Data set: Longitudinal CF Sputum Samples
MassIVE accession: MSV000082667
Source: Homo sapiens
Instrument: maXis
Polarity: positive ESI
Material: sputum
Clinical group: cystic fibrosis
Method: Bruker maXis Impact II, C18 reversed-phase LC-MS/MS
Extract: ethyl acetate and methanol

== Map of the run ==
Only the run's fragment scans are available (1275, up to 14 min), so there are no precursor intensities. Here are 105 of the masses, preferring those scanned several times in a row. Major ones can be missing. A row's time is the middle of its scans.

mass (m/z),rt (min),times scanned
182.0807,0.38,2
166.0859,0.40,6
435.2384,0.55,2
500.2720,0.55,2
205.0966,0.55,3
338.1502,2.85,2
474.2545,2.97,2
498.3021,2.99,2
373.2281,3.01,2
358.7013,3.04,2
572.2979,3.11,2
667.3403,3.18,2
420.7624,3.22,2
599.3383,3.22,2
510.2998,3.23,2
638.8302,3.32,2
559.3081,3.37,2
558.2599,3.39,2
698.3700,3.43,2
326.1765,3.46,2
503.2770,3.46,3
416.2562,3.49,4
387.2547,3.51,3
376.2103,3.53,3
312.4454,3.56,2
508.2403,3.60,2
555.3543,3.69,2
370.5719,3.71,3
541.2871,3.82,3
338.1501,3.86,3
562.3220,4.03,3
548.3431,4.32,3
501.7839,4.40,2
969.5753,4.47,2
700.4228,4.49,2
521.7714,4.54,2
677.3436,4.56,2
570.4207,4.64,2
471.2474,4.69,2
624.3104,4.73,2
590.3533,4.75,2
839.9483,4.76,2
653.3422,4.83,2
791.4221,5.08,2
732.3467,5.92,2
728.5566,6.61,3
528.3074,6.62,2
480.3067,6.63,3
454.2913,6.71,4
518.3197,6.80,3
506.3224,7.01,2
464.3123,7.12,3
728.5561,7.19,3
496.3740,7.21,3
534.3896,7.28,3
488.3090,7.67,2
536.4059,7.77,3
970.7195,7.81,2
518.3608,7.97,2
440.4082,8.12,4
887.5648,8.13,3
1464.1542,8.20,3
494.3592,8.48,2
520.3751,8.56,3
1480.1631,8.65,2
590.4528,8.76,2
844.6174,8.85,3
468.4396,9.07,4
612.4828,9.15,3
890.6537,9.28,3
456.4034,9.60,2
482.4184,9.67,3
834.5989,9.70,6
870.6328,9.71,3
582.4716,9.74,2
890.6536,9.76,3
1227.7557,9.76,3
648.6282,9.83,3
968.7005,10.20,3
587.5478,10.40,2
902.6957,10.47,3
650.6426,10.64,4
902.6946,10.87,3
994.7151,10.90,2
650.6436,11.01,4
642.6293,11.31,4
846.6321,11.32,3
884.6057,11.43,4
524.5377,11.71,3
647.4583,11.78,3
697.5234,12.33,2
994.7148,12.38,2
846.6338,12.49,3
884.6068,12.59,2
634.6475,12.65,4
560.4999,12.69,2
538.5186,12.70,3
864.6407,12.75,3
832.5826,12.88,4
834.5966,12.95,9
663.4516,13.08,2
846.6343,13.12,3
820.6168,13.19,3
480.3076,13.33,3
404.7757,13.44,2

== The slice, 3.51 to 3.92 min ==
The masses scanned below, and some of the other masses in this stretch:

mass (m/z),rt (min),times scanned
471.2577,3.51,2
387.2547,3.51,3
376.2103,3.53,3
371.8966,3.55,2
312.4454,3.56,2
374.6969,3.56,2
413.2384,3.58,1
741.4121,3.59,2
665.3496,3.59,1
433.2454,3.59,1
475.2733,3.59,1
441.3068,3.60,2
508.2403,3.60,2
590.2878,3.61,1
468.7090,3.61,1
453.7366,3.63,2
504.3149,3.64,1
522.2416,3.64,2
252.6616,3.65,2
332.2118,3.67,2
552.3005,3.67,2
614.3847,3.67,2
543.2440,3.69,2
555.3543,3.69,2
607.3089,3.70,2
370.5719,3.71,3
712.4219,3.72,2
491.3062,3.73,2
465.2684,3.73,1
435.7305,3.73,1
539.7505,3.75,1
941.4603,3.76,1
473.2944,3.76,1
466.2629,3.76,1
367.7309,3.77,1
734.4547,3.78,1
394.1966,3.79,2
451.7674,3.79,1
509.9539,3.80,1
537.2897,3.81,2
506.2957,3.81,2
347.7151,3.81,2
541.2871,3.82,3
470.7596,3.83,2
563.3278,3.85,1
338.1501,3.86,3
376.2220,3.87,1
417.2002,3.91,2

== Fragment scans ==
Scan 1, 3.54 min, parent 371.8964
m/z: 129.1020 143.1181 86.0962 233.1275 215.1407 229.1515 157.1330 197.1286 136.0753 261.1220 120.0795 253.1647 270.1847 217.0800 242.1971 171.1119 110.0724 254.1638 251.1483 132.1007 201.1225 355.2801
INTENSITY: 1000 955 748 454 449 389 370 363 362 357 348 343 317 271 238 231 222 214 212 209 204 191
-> Low-mass fragments fit 157.1330 C8H17N2O+, 143.1181 C7H15N2O+, 136.0753 C8H10NO+, 129.1020 C6H13N2O+, 86.0962 C5H12N+.

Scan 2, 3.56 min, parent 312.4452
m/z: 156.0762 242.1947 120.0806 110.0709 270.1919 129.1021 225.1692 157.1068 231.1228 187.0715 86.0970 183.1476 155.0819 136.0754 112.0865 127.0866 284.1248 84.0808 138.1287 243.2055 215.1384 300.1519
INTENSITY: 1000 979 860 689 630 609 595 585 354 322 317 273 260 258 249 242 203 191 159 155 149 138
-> Low-mass fragments fit 112.0865 C5H10N3+, 110.0709 C5H8N3+, 84.0808 C5H10N+.

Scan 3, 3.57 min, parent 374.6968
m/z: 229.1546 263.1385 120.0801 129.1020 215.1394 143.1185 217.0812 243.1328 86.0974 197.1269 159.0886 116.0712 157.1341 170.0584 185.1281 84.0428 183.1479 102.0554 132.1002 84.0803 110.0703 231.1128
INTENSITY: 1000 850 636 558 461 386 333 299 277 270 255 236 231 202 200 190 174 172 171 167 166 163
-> Low-mass fragments fit 129.1020 C6H13N2O+, 120.0801 C8H10N+, 102.0554 C4H8NO2+, 84.0803 C5H10N+.

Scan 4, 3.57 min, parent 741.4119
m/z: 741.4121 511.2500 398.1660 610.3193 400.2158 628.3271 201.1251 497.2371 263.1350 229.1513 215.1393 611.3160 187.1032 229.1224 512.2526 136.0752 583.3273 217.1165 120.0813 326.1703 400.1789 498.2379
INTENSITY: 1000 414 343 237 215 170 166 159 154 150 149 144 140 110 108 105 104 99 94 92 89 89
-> Low-mass fragments fit 136.0752 C8H10NO+.

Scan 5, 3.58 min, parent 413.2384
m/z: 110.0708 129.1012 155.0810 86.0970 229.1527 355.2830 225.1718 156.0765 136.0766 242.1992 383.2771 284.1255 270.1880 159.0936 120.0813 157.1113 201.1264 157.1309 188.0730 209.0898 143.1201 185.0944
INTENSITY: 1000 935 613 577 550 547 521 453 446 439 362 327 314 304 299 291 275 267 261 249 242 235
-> Low-mass fragments fit 156.0765 C6H10N3O2+, 155.0810 C7H11N2O2+, 110.0708 C5H8N3+.

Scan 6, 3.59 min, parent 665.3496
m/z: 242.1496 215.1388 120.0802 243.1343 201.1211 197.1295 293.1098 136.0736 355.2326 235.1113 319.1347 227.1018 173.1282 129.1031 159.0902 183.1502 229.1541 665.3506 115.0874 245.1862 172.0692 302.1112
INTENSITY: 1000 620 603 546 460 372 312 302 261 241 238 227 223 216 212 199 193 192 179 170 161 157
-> Best ion formula, uncertain: C31H49N6O10+.
Peak formulas, by exact mass: m/z 120.0802 C8H10N+; m/z 173.1282 C8H17N2O2+; m/z 215.1388 C10H19N2O3+; m/z 227.1018 C10H15N2O4+; m/z 229.1541 C11H21N2O3+; m/z 235.1113 C17H15O+; m/z 242.1496 C11H20N3O3+; m/z 245.1862 C12H25N2O3+; m/z 665.3506 C31H49N6O10+ (precursor)

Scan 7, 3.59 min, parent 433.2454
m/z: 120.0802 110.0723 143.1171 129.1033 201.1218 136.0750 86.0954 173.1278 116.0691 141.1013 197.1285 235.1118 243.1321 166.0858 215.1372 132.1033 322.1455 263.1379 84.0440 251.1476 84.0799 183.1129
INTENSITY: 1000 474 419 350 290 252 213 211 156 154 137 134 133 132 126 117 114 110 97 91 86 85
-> Low-mass fragments fit 120.0802 C8H10N+, 84.0799 C5H10N+, 84.0440 C4H6NO+.

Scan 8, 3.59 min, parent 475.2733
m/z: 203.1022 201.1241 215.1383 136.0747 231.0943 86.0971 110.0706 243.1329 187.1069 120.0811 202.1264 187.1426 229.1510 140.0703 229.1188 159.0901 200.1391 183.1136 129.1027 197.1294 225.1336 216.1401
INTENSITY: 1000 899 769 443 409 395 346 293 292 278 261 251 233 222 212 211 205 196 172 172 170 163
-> Best ion formula, uncertain: C21H39N4O8+.
Peak formulas, by exact mass: m/z 86.0971 C5H12N+; m/z 110.0706 C5H8N3+; m/z 120.0811 C8H10N+; m/z 129.1027 C6H13N2O+; m/z 136.0747 C8H10NO+; m/z 140.0703 C7H10NO2+; m/z 187.1069 C8H15N2O3+; m/z 200.1391 C9H18N3O2+; m/z 203.1022 C8H15N2O4+; m/z 215.1383 C10H19N2O3+; m/z 243.1329 C11H19N2O4+

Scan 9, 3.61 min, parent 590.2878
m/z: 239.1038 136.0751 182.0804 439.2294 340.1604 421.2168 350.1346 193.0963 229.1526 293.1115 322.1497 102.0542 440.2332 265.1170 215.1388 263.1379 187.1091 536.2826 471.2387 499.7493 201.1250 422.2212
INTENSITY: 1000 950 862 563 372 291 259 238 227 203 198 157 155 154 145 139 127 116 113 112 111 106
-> Low-mass fragments fit 136.0751 C8H10NO+, 102.0542 C4H8NO2+.

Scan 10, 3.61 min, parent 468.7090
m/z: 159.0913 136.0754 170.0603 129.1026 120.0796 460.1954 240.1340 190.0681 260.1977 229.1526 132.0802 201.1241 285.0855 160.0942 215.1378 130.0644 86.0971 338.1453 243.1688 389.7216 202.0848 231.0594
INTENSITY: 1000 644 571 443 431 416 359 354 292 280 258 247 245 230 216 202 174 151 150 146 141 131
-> Low-mass fragments fit 159.0913 C10H11N2+, 136.0754 C8H10NO+, 132.0802 C9H10N+, 130.0644 C9H8N+, 129.1026 C6H13N2O+.

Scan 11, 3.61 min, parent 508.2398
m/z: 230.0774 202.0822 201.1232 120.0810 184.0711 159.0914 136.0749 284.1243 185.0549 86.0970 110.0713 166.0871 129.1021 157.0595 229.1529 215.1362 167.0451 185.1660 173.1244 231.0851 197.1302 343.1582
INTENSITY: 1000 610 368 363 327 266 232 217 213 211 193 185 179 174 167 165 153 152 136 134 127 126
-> Low-mass fragments fit 159.0914 C10H11N2+, 129.1021 C6H13N2O+, 120.0810 C8H10N+.

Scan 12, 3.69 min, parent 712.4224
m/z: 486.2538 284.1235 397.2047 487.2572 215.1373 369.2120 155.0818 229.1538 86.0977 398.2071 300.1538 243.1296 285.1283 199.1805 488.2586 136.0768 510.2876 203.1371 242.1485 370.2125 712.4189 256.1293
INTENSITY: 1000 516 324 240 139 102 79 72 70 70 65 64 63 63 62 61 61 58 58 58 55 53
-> C33H58N7O10+; most likely C33H57N7O10 as [M+H]+. No structure assigned.
Peak formulas, by exact mass: m/z 155.0818 C7H11N2O2+; m/z 199.1805 C11H23N2O+; m/z 229.1538 C11H21N2O3+; m/z 242.1485 C11H20N3O3+; m/z 243.1296 C6H19N4O6+; m/z 300.1538 C13H22N3O5+; m/z 370.2125 C21H28N3O3+; m/z 486.2538 C21H36N5O8+; m/z 510.2876 C19H40N7O9+; m/z 712.4189 C33H58N7O10+ (precursor)

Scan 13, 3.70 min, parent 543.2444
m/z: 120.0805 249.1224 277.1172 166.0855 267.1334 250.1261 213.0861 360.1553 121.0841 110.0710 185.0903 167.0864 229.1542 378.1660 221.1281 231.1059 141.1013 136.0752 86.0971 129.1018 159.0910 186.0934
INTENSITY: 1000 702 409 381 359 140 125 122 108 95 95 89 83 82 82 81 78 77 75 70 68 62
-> C27H35N4O8+; most likely C27H34N4O8 as [M+H]+. No structure assigned.
Peak formulas, by exact mass: m/z 86.0971 C5H12N+; m/z 110.0710 C5H8N3+; m/z 120.0805 C8H10N+; m/z 129.1018 C6H13N2O+; m/z 136.0752 C8H10NO+; m/z 141.1013 C7H13N2O+; m/z 159.0910 C10H11N2+; m/z 166.0855 C9H12NO2+; m/z 213.0861 C9H13N2O4+; m/z 221.1281 C12H17N2O2+; m/z 229.1542 C11H21N2O3+; m/z 249.1224 C13H17N2O3+; m/z 267.1334 C13H19N2O4+; m/z 277.1172 C14H17N2O4+; m/z 360.1553 C18H22N3O5+; m/z 378.1660 C18H24N3O6+
Chance of each structure for C27H34N4O8 [M+H]+: CC(O)C(NC(=O)C(CCC(=O)O)NC(=O)C(N)Cc1ccccc1)C(=O)NC(Cc1ccccc1)C(=O)O (in silico) 0.16; other 0.84

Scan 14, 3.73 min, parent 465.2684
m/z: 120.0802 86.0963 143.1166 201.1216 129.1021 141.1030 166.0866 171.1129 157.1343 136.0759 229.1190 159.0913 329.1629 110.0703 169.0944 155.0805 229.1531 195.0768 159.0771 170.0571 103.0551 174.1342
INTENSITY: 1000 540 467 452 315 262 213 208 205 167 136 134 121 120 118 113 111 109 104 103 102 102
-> Low-mass fragments fit 174.1342 C6H16N5O+, 159.0913 C10H11N2+, 136.0759 C8H10NO+, 129.1021 C6H13N2O+, 120.0802 C8H10N+, 110.0703 C5H8N3+, 86.0963 C5H12N+.

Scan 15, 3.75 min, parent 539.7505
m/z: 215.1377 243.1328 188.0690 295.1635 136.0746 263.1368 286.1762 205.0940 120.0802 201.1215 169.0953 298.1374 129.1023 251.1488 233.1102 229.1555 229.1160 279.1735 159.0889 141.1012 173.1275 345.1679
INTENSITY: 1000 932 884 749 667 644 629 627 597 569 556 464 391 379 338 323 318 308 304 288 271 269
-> Low-mass fragments fit 129.1023 C6H13N2O+, 120.0802 C8H10N+.

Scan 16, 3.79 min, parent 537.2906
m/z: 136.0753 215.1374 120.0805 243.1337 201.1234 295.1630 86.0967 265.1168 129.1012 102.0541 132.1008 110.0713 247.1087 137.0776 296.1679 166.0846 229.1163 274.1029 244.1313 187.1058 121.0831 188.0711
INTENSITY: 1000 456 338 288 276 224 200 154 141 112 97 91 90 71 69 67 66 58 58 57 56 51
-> C26H41N4O8+; most likely C26H40N4O8 as [M+H]+. No structure assigned.
Peak formulas, by exact mass: m/z 86.0967 C5H12N+; m/z 102.0541 C4H8NO2+; m/z 110.0713 C5H8N3+; m/z 120.0805 C8H10N+; m/z 129.1012 C6H13N2O+; m/z 132.1008 C6H14NO2+; m/z 136.0753 C8H10NO+; m/z 188.0711 C11H10NO2+; m/z 201.1234 C9H17N2O3+; m/z 243.1337 C11H19N2O4+; m/z 265.1168 C13H17N2O4+; m/z 274.1029 C10H16N3O6+

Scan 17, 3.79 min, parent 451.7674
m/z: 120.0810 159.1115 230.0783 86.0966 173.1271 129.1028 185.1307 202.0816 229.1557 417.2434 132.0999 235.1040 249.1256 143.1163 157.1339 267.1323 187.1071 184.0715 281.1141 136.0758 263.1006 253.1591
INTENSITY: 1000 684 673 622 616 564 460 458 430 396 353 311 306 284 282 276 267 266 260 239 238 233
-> Low-mass fragments fit 136.0758 C8H10NO+, 120.0810 C8H10N+, 86.0966 C5H12N+.

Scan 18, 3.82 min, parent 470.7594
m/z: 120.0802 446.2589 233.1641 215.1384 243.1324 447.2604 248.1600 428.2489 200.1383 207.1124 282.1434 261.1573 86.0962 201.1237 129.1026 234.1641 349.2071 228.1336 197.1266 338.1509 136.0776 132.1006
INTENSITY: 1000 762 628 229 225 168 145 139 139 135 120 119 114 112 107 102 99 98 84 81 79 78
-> Low-mass fragments fit 129.1026 C6H13N2O+, 120.0802 C8H10N+, 86.0962 C5H12N+.

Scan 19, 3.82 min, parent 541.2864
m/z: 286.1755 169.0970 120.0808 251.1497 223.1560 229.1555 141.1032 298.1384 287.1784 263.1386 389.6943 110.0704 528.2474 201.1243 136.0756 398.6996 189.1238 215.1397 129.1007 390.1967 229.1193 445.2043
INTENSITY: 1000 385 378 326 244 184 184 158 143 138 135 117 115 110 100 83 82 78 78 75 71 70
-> Low-mass fragments fit 169.0970 C8H13N2O2+, 136.0756 C8H10NO+, 120.0808 C8H10N+, 110.0704 C5H8N3+.

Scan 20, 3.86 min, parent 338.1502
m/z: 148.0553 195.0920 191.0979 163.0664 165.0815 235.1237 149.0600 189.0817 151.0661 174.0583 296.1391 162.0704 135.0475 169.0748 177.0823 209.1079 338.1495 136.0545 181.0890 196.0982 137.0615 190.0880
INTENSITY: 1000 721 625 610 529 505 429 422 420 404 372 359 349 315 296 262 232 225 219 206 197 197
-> The ion is C16H21FN3O4+.
Peak formulas, by exact mass: m/z 135.0475 C8H6FN+•; m/z 136.0545 C8H7FN+; m/z 148.0553 C9H7FN+; m/z 151.0661 C8H8FN2+; m/z 162.0704 C10H9FN+; m/z 163.0664 C9H8FN2+; m/z 165.0815 C9H10FN2+; m/z 169.0748 C11H9N2+; m/z 174.0583 C10H7FN2+•; m/z 177.0823 C10H10FN2+; m/z 189.0817 C11H10FN2+; m/z 191.0979 C11H12FN2+; m/z 209.1079 C11H14FN2O+; m/z 235.1237 C13H16FN2O+; m/z 296.1391 C14H19FN3O3+ (C2H2O lost); m/z 338.1495 C16H21FN3O4+ (precursor)

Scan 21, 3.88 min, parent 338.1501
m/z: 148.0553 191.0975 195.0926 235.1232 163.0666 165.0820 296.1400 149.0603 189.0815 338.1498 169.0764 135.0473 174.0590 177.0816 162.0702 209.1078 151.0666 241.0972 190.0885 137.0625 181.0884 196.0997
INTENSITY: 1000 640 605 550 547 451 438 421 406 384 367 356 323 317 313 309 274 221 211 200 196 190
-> The ion is C16H21FN3O4+.
Peak formulas, by exact mass: m/z 135.0473 C8H6FN+•; m/z 137.0625 C8H8FN+•; m/z 148.0553 C9H7FN+; m/z 151.0666 C8H8FN2+; m/z 162.0702 C10H9FN+; m/z 163.0666 C9H8FN2+; m/z 165.0820 C9H10FN2+; m/z 174.0590 C10H7FN2+•; m/z 177.0816 C10H10FN2+; m/z 189.0815 C11H10FN2+; m/z 191.0975 C11H12FN2+; m/z 195.0926 C10H12FN2O+; m/z 209.1078 C11H14FN2O+; m/z 235.1232 C13H16FN2O+; m/z 296.1400 C14H19FN3O3+ (C2H2O lost); m/z 338.1498 C16H21FN3O4+ (precursor)

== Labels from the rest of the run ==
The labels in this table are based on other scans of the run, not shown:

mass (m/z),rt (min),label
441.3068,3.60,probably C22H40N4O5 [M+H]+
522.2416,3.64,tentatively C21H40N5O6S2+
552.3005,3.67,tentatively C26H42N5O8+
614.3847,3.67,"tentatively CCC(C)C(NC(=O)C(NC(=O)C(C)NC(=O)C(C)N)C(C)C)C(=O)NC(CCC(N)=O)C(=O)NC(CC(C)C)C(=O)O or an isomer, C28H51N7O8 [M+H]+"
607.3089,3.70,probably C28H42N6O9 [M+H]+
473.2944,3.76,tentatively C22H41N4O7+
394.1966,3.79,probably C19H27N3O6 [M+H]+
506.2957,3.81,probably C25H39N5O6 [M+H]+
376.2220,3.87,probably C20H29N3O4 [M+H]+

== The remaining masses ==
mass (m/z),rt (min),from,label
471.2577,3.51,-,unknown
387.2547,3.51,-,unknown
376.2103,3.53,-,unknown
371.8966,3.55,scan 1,unknown
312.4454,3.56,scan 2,unknown
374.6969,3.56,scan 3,unknown
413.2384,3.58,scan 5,unknown
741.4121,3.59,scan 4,unknown
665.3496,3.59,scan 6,tentatively C31H49N6O10+
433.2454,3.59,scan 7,unknown
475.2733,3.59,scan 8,tentatively C21H39N4O8+
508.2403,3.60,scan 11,unknown
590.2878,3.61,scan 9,unknown
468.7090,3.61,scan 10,unknown
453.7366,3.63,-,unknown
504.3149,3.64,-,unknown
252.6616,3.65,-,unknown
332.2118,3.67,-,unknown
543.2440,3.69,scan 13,probably C27H34N4O8 [M+H]+
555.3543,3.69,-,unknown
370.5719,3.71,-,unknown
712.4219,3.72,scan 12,probably C33H57N7O10 [M+H]+
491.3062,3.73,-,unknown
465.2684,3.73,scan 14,unknown
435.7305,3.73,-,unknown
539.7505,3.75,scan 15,unknown
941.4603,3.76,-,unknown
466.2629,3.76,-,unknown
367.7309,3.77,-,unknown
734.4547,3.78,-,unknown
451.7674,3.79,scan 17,unknown
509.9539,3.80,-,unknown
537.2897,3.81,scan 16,probably C26H40N4O8 [M+H]+
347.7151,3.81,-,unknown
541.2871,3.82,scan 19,unknown
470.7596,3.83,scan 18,unknown
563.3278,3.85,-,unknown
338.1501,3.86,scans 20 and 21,C16H21FN3O4+
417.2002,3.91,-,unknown